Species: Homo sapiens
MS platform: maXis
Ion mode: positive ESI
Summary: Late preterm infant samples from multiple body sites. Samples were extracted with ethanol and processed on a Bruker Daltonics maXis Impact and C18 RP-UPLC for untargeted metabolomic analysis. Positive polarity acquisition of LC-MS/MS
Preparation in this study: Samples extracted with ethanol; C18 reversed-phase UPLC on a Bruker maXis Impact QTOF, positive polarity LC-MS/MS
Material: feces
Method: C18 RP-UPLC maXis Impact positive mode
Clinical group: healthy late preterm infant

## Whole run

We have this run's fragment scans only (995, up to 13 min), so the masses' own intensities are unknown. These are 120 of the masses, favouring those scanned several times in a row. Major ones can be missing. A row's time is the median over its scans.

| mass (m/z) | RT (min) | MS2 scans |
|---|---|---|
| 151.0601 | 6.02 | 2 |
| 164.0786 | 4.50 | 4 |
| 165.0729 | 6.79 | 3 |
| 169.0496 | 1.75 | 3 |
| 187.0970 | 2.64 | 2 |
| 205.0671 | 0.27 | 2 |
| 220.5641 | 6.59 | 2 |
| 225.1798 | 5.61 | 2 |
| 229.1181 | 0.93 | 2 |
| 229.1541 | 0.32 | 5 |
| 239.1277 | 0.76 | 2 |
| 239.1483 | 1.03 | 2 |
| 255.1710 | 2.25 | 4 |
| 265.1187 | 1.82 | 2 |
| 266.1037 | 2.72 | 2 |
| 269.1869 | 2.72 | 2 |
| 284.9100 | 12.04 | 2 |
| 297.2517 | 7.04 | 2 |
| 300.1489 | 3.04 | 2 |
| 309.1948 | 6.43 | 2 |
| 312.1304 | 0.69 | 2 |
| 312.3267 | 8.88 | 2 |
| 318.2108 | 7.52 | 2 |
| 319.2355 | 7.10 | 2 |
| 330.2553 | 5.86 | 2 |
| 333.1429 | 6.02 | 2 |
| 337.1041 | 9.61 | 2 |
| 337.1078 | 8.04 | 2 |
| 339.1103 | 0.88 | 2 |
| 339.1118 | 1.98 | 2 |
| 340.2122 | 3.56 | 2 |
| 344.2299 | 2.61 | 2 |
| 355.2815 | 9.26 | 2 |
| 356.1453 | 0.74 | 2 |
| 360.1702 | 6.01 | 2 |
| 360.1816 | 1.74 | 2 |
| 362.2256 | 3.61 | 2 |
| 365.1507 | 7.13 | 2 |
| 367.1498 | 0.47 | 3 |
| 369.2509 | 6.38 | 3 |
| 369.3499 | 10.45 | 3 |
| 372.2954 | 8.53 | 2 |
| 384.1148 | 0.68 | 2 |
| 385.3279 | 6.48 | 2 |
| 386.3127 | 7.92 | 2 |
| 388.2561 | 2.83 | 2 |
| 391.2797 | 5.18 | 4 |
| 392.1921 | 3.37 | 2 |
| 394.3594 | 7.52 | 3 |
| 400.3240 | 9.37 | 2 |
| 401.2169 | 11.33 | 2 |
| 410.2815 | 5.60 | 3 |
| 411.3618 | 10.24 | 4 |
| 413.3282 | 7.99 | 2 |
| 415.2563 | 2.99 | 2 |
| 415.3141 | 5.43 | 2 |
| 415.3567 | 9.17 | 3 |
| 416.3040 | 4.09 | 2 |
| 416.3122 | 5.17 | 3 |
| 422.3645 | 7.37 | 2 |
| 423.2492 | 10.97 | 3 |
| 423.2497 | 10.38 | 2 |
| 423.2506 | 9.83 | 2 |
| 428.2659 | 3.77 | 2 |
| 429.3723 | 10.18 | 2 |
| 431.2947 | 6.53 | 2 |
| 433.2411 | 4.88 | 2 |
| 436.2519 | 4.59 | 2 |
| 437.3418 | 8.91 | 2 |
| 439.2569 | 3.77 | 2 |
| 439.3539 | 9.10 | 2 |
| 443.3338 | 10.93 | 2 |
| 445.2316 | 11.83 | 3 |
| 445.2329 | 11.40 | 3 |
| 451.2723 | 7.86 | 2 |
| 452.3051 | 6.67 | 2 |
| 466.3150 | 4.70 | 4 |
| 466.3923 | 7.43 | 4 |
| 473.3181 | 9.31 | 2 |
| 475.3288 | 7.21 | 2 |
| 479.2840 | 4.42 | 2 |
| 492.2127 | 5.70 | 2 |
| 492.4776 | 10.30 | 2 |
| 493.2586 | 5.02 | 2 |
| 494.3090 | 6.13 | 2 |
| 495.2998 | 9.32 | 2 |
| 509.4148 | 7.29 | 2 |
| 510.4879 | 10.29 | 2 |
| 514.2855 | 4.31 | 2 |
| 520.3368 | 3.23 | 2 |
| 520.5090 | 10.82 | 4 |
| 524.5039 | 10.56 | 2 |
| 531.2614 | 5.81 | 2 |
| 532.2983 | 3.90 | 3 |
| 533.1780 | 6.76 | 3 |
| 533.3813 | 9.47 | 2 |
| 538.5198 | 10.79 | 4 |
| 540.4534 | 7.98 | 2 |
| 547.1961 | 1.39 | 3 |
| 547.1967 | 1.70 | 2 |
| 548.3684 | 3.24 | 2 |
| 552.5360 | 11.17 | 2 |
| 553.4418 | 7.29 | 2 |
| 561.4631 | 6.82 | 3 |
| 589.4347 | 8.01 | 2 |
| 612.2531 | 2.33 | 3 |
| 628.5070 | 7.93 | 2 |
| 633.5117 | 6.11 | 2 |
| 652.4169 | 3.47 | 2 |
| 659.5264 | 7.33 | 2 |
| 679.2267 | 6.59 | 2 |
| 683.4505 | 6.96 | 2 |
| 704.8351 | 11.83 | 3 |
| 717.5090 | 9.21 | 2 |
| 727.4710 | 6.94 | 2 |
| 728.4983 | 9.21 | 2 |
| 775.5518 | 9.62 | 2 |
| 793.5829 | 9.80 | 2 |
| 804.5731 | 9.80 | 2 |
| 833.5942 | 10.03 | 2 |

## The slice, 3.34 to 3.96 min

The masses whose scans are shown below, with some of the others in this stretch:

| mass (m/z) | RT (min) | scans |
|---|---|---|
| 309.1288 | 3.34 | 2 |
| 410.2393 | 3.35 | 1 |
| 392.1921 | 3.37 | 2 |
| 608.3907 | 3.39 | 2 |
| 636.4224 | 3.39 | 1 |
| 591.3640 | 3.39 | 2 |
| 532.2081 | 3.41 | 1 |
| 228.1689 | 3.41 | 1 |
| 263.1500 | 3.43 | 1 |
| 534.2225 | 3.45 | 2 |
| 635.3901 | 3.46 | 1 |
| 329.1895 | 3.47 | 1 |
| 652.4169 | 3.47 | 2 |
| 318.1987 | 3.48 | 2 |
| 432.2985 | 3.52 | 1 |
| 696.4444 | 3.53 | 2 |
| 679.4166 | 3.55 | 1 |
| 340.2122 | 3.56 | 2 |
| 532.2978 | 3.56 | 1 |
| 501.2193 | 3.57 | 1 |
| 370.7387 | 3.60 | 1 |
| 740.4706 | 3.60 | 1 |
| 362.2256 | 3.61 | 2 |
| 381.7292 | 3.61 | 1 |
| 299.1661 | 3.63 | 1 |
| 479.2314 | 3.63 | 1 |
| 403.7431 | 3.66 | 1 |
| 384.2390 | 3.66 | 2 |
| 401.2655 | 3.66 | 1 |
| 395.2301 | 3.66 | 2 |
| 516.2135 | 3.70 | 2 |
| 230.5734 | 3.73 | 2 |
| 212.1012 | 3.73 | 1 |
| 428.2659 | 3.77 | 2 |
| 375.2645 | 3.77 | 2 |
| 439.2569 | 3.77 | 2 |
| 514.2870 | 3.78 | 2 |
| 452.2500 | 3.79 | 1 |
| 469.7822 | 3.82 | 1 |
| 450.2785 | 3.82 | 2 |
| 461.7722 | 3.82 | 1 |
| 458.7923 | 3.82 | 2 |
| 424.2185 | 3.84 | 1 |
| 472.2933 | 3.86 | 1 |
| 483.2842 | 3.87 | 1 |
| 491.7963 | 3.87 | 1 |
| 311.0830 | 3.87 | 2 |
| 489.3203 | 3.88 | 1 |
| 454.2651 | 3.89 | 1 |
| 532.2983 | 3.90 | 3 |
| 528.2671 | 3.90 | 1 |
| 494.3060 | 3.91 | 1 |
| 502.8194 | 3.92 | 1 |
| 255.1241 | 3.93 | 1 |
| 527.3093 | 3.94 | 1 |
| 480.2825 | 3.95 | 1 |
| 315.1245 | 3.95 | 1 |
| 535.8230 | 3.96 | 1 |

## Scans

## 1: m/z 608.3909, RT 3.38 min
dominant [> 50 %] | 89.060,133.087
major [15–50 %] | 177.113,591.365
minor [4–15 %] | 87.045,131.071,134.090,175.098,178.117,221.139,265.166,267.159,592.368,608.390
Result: Level 3: C26H54O14 | [M+NH4]+ | HO-PEG13-OH or isomer | OCCOCCOCCOCCOCCOCCOCCOCCOCCOCCOCCOCCOCCO

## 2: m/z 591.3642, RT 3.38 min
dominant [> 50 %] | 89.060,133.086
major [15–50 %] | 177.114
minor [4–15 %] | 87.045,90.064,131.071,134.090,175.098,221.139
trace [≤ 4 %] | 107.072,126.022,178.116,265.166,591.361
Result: Comes out with scan 1, and the two masses fit one molecule, C26H54O14, as [M+NH4]+ there and [M+H]+ here. C26H54O14, seen as [M+H]+. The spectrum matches HO-PEG13-OH, O(CCOCCOCCOCCOCCOCCO)CCOCCOCCOCCOCCOCCOCCO (MSI level 2).

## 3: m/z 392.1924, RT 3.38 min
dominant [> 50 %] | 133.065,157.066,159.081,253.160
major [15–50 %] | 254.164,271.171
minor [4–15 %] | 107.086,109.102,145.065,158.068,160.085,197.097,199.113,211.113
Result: Ion formula C21H30NO4S+; adduct and structure open. Likely class: Steroids and steroid derivatives.

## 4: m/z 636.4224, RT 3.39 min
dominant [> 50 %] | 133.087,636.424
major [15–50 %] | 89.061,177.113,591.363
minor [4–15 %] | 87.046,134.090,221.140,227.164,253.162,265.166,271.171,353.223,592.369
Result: Losses from the precursor: C2H7N to 591.363. By mass alone: 89.061 C4H9O2+, 87.046 C4H7O2+. Possible markers: 89.061 (polyethylene glycol unit).

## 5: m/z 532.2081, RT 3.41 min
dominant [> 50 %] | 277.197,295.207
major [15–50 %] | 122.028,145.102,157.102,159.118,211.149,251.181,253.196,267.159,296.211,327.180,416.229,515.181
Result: Losses from the precursor: NH3 to 515.181. Ion formula probably C24H38NO8S2+. Likely class: Steroids and steroid derivatives.

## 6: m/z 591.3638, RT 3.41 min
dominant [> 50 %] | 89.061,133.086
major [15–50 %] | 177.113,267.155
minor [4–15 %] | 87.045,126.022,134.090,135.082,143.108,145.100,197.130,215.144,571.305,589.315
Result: Comes out with scan 1, and the two masses fit one molecule, C26H54O14, as [M+NH4]+ there and [M+H]+ here. Likely HO-PEG13-OH, OCCOCCOCCOCCOCCOCCOCCOCCOCCOCCOCCOCCOCCO (C26H54O14, [M+H]+). This scan alone may not settle the call.
Possible structures for C26H54O14 [M+H]+ (probability):
  HO-PEG13-OH, OCCOCCOCCOCCOCCOCCOCCOCCOCCOCCOCCOCCOCCO: 78%
  something else: 22%

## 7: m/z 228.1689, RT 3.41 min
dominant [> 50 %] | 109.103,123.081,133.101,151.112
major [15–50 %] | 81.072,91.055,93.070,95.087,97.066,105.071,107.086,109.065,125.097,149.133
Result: Ion C13H23O3+, likely [M+H]+ of C13H22O3; structure open. What was isolated is the M+1 isotope of that ion.

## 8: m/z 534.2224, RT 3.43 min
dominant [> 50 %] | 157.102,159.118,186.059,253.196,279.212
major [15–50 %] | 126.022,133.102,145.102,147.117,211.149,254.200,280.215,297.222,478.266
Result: Formula candidates: C20H40NO13S+ 0.14.

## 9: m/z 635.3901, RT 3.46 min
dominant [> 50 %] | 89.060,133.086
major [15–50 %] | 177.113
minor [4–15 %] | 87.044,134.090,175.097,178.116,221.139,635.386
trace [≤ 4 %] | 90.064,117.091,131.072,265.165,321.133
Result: Likely HO-PEG14-OH, OCCOCCOCCOCCOCCOCCOCCOCCOCCOCCOCCOCCOCCOCCO (C28H58O15, [M+H]+). Likely class: Organooxygen compounds.
Possible structures for C28H58O15 [M+H]+ (probability):
  HO-PEG14-OH, OCCOCCOCCOCCOCCOCCOCCOCCOCCOCCOCCOCCOCCOCCO: 81%
  something else: 19%

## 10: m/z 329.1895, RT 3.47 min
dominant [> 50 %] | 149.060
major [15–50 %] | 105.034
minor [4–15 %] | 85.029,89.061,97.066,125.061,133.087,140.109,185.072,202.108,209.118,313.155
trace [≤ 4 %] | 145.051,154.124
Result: By mass alone: 125.061 C7H9O2+, 89.061 C4H9O2+. Formula candidates: C16H29N2O3S+ 0.25.

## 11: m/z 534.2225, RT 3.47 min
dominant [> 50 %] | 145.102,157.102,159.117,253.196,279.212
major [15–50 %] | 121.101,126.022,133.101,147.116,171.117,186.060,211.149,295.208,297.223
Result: Not annotated.

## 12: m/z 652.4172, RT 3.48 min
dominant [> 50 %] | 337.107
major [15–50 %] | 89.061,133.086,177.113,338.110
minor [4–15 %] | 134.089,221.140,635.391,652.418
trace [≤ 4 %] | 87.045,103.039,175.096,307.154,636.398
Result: Appears at about the same time as scan 9, and the two masses fit one molecule, C28H58O15, as [M+H]+ there and [M+NH4]+ here. So this ion is probably C28H62NO15+.

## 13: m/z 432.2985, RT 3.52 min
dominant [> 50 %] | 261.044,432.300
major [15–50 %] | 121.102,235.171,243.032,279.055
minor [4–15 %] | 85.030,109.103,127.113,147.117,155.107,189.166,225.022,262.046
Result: By mass alone: 121.102 C9H13+, 109.103 C8H13+, 85.030 C4H5O2+.

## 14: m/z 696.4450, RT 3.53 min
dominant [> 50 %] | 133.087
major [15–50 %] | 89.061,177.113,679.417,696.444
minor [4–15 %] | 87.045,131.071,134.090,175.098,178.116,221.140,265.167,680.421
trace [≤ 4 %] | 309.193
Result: Losses from the precursor: NH3 to 679.417. [M+NH4]+ of C30H62O16; best candidate, uncertain: HO-PEG15-OH, OCCOCCOCCOCCOCCOCCOCCOCCOCCOCCOCCOCCOCCOCCOCCO. This scan alone may not settle the call.
Possible structures for C30H62O16 [M+NH4]+ (probability):
  HO-PEG15-OH, OCCOCCOCCOCCOCCOCCOCCOCCOCCOCCOCCOCCOCCOCCOCCO: 53%
  something else: 47%

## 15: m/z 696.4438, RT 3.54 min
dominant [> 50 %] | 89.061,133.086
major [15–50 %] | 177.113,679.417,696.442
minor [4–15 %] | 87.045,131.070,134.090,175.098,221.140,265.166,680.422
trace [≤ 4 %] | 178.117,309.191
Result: Losses from the precursor: NH3 to 679.417. Likely HO-PEG15-OH, OCCOCCOCCOCCOCCOCCOCCOCCOCCOCCOCCOCCOCCOCCOCCO (C30H62O16, [M+NH4]+). This scan alone may not settle the call.
Possible structures for C30H62O16 [M+NH4]+ (probability):
  HO-PEG15-OH, OCCOCCOCCOCCOCCOCCOCCOCCOCCOCCOCCOCCOCCOCCOCCO: 71%
  something else: 29%

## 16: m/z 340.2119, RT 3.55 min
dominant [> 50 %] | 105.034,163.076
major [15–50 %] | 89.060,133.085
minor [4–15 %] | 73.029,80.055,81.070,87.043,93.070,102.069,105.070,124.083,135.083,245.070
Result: By mass alone: 93.070 C7H9+, 89.060 C4H9O2+, 87.043 C4H7O2+, 81.070 C6H9+, 73.029 C3H5O2+. Possible markers: 89.060 (polyethylene glycol unit). Formula candidates: C18H30NO5+ 0.65.

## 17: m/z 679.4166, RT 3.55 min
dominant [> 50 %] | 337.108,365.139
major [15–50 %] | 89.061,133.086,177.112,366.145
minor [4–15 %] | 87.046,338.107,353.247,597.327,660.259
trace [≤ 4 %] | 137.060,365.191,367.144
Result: Elutes with scan 15, and the two masses fit one molecule, C30H62O16, as [M+NH4]+ there and [M+H]+ here. That would make the ion C30H63O16+.

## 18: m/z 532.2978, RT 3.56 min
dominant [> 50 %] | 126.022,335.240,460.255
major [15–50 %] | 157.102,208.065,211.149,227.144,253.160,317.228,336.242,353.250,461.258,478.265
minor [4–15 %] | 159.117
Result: Losses from the precursor: 3 H2O to 478.265. Ion formula probably C26H46NO8S+.

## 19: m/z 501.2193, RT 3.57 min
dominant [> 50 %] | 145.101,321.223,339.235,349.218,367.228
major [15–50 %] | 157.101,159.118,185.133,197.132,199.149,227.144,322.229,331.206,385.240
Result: Not annotated.

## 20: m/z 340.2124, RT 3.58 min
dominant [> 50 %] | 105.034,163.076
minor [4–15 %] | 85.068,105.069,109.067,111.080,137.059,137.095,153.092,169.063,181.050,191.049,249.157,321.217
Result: Formula candidates: C18H30NO5+ 0.66.

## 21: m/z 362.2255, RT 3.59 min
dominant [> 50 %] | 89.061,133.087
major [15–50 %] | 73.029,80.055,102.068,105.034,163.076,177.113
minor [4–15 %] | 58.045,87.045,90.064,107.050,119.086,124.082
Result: By mass alone: 89.061 C4H9O2+, 87.045 C4H7O2+, 73.029 C3H5O2+. Possible markers: 89.061 (polyethylene glycol unit).

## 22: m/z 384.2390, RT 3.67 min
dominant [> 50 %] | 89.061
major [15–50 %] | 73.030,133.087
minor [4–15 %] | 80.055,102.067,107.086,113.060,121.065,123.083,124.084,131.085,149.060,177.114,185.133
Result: By mass alone: 89.061 C4H9O2+, 73.030 C3H5O2+. Possible markers: 89.061 (polyethylene glycol unit). Formula candidates: C20H34NO6+ 0.55.

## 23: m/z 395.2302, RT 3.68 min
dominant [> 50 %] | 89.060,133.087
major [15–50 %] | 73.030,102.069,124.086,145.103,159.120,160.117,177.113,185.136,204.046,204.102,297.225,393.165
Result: By mass alone: 89.060 C4H9O2+, 73.030 C3H5O2+. Possible markers: 89.060 (polyethylene glycol unit).

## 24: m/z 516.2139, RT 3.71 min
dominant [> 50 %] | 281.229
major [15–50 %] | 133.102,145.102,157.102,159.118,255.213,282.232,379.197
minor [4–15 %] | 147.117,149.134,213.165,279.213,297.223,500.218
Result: Ion formula probably C24H38NO7S2+. This scan alone may not settle the call.

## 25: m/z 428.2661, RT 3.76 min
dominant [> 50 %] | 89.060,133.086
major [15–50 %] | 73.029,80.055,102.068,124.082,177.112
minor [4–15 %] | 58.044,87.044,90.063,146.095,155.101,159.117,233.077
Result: By mass alone: 89.060 C4H9O2+, 87.044 C4H7O2+, 73.029 C3H5O2+. Possible markers: 89.060 (polyethylene glycol unit).

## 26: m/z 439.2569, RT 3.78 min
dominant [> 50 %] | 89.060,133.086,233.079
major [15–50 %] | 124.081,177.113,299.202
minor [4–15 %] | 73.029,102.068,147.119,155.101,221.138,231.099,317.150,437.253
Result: By mass alone: 89.060 C4H9O2+, 73.029 C3H5O2+. Possible markers: 89.060 (polyethylene glycol unit).

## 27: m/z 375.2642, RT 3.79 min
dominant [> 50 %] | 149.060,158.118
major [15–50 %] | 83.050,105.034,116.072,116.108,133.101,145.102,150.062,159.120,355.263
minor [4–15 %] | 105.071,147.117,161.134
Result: By mass alone: 116.072 C5H10NO2+. Formula candidates: C22H35N2O3+ 0.46.

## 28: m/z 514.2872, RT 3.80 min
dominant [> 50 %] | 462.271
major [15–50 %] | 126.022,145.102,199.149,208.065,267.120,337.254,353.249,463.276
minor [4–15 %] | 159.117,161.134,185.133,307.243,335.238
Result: Ion formula C26H44NO7S+; adduct and structure open. Likely class: Steroids and steroid derivatives.

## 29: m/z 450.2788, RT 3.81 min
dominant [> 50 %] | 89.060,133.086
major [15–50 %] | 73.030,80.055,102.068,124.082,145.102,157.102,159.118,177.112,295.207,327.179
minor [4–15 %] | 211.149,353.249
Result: By mass alone: 89.060 C4H9O2+, 73.030 C3H5O2+. Possible markers: 89.060 (polyethylene glycol unit).

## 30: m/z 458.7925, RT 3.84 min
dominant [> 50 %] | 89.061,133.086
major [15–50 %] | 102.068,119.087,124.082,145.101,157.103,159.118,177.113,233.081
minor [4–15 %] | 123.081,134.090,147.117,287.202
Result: By mass alone: 89.061 C4H9O2+. Possible markers: 89.061 (polyethylene glycol unit).

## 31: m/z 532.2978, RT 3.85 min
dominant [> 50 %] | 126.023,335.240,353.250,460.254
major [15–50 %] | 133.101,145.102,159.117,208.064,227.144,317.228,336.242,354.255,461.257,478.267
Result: Ion C26H46NO8S+, likely [M+H]+ of C26H45NO8S; structure open. Likely class: Steroids and steroid derivatives.
Possible structures for C26H45NO8S [M+H]+ (probability):
  CC(CCC(=O)NCCS(=O)(=O)O)C1CCC2C3C(O)CC4C(O)C(O)CCC4(C)C3CC(O)C12C: 5%
  CC(CCC(=O)NCCS(=O)(=O)O)C1CCC2C3C(O)C(O)C4CC(O)CCC4(C)C3CC(O)C12C (in silico): 4%
  CC(CCC(=O)NCCS(=O)(=O)O)C1CCC2(O)C3C(O)CC4CC(O)CC(O)C4(C)C3CCC12C: 4%
  something else: 87%

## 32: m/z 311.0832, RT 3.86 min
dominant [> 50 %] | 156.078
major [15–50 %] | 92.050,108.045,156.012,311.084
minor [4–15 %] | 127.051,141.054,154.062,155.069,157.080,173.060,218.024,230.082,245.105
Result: Likely Sulfadimethoxine, COc1cc(NS(=O)(=O)c2ccc(N)cc2)nc(OC)n1 (C12H14N4O4S, [M+H]+). Likely class: Benzene and substituted derivatives.
Possible structures for C12H14N4O4S [M+H]+ (probability):
  Sulfadimethoxine, COc1cc(NS(=O)(=O)c2ccc(N)cc2)nc(OC)n1: 79%
  sulphamoprine, COc1cc(OC)nc(NS(=O)(=O)c2ccc(N)cc2)n1: 9%
  Sulfadoxine, COc1ncnc(NS(=O)(=O)c2ccc(N)cc2)c1OC: 5%
  something else: 7%

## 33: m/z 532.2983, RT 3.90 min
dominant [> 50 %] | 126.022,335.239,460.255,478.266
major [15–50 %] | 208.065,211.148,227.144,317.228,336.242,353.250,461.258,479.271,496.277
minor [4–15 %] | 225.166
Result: Losses from the precursor: 2 H2O to 496.277, 3 H2O to 478.266. Ion formula probably C26H46NO8S+.

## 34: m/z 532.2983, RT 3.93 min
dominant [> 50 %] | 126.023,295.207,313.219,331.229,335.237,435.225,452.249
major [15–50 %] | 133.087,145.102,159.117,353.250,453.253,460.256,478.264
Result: Losses from the precursor: 3 H2O to 478.264. Ion C26H46NO8S+, likely [M+H]+ of C26H45NO8S; structure open. Likely class: Steroids and steroid derivatives. This scan alone may not settle the call.
Possible structures for C26H45NO8S [M+H]+ (probability):
  CC(CCC(=O)NCCS(=O)(=O)O)C1CCC2C3C(O)CC4C(O)C(O)CCC4(C)C3CC(O)C12C: 7%
  CC(CCC(=O)NCCS(=O)(=O)O)C1CCC2(O)C3C(O)CC4CC(O)CC(O)C4(C)C3CCC12C: 5%
  CC(CCC(=O)NCCS(=O)(=O)O)C1CCC2C3C(O)C(O)C4CC(O)CCC4(C)C3CC(O)C12C (in silico): 3%
  something else: 85%

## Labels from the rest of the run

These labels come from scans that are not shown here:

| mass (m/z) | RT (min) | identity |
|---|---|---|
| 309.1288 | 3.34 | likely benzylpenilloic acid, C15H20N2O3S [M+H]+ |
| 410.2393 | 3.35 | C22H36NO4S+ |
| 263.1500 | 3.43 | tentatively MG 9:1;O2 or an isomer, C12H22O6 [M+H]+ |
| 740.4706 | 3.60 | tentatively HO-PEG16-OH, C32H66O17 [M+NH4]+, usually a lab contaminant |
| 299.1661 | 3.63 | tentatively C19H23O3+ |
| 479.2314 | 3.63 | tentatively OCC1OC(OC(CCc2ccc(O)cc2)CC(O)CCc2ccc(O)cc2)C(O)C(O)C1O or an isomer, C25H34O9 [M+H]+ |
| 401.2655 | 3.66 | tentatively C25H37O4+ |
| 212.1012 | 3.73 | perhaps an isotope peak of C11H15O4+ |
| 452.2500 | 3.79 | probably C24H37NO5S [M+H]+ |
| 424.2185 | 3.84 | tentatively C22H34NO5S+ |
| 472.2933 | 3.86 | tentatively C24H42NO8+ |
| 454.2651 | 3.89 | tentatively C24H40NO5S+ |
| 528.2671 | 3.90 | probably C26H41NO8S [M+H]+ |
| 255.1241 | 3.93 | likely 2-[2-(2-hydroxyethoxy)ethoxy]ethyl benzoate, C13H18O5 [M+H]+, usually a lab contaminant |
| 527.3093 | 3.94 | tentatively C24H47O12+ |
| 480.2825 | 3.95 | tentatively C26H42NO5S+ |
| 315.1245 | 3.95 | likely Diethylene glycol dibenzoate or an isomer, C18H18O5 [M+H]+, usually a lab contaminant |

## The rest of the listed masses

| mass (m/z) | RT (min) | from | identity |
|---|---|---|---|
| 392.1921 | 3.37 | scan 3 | C21H30NO4S+ |
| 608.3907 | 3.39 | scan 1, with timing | probably [M+NH4]+ of the molecule that gives 591.3640 (putatively HO-PEG13-OH), usually a lab contaminant |
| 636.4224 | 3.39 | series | likely an ethoxylated polymer, in a series with steps of C2H4O |
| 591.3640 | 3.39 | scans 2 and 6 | putatively HO-PEG13-OH, C26H54O14 [M+H]+, usually a lab contaminant |
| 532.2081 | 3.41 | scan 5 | tentatively C24H38NO8S2+ |
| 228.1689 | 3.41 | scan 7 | perhaps an isotope peak of C13H23O3+ |
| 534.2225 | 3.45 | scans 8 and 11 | unassigned |
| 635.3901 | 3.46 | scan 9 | likely HO-PEG14-OH, C28H58O15 [M+H]+, usually a lab contaminant |
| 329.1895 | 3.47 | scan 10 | unassigned |
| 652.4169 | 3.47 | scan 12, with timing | probably [M+NH4]+ of the molecule that gives 635.3901 (likely HO-PEG14-OH), usually a lab contaminant |
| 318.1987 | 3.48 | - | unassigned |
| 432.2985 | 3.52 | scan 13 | unassigned |
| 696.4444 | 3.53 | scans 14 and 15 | likely HO-PEG15-OH, C30H62O16 [M+NH4]+, usually a lab contaminant |
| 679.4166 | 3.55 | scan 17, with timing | probably [M+H]+ of the molecule that gives 696.4444 (likely HO-PEG15-OH), usually a lab contaminant |
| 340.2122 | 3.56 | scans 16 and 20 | unassigned |
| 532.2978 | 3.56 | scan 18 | tentatively C26H46NO8S+ |
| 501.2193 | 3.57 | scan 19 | unassigned |
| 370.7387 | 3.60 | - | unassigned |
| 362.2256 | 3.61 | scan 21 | unassigned |
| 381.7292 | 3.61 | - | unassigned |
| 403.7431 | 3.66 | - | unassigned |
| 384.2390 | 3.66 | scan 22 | unassigned |
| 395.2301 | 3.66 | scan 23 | unassigned |
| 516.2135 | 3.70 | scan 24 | tentatively C24H38NO7S2+ |
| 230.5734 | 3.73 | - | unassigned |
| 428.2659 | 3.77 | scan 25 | unassigned |
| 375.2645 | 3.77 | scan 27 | unassigned |
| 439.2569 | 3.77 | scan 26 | unassigned |
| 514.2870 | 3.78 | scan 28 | C26H44NO7S+ |
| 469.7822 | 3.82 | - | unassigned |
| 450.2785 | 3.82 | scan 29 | unassigned |
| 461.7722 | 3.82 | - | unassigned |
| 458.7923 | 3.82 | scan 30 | unassigned |
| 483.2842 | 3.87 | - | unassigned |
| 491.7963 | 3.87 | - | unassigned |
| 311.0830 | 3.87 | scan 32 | likely Sulfadimethoxine, C12H14N4O4S [M+H]+, often an added standard |
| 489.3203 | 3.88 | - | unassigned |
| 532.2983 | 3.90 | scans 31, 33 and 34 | probably C26H45NO8S [M+H]+ |
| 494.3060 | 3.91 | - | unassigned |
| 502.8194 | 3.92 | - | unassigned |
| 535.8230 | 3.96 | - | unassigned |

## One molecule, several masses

- At 3.39 min, 2 masses probably come from one molecule, putatively HO-PEG13-OH (C26H54O14), usually a lab contaminant: 591.3640 [M+H]+ and 608.3907 [M+NH4]+.
- At 3.46 min, 2 masses probably come from one molecule, likely HO-PEG14-OH (C28H58O15), usually a lab contaminant: 635.3901 [M+H]+ and 652.4169 [M+NH4]+.
- At 3.53 min, 2 masses probably come from one molecule, likely HO-PEG15-OH (C30H62O16), usually a lab contaminant: 696.4444 [M+NH4]+ and 679.4166 [M+H]+.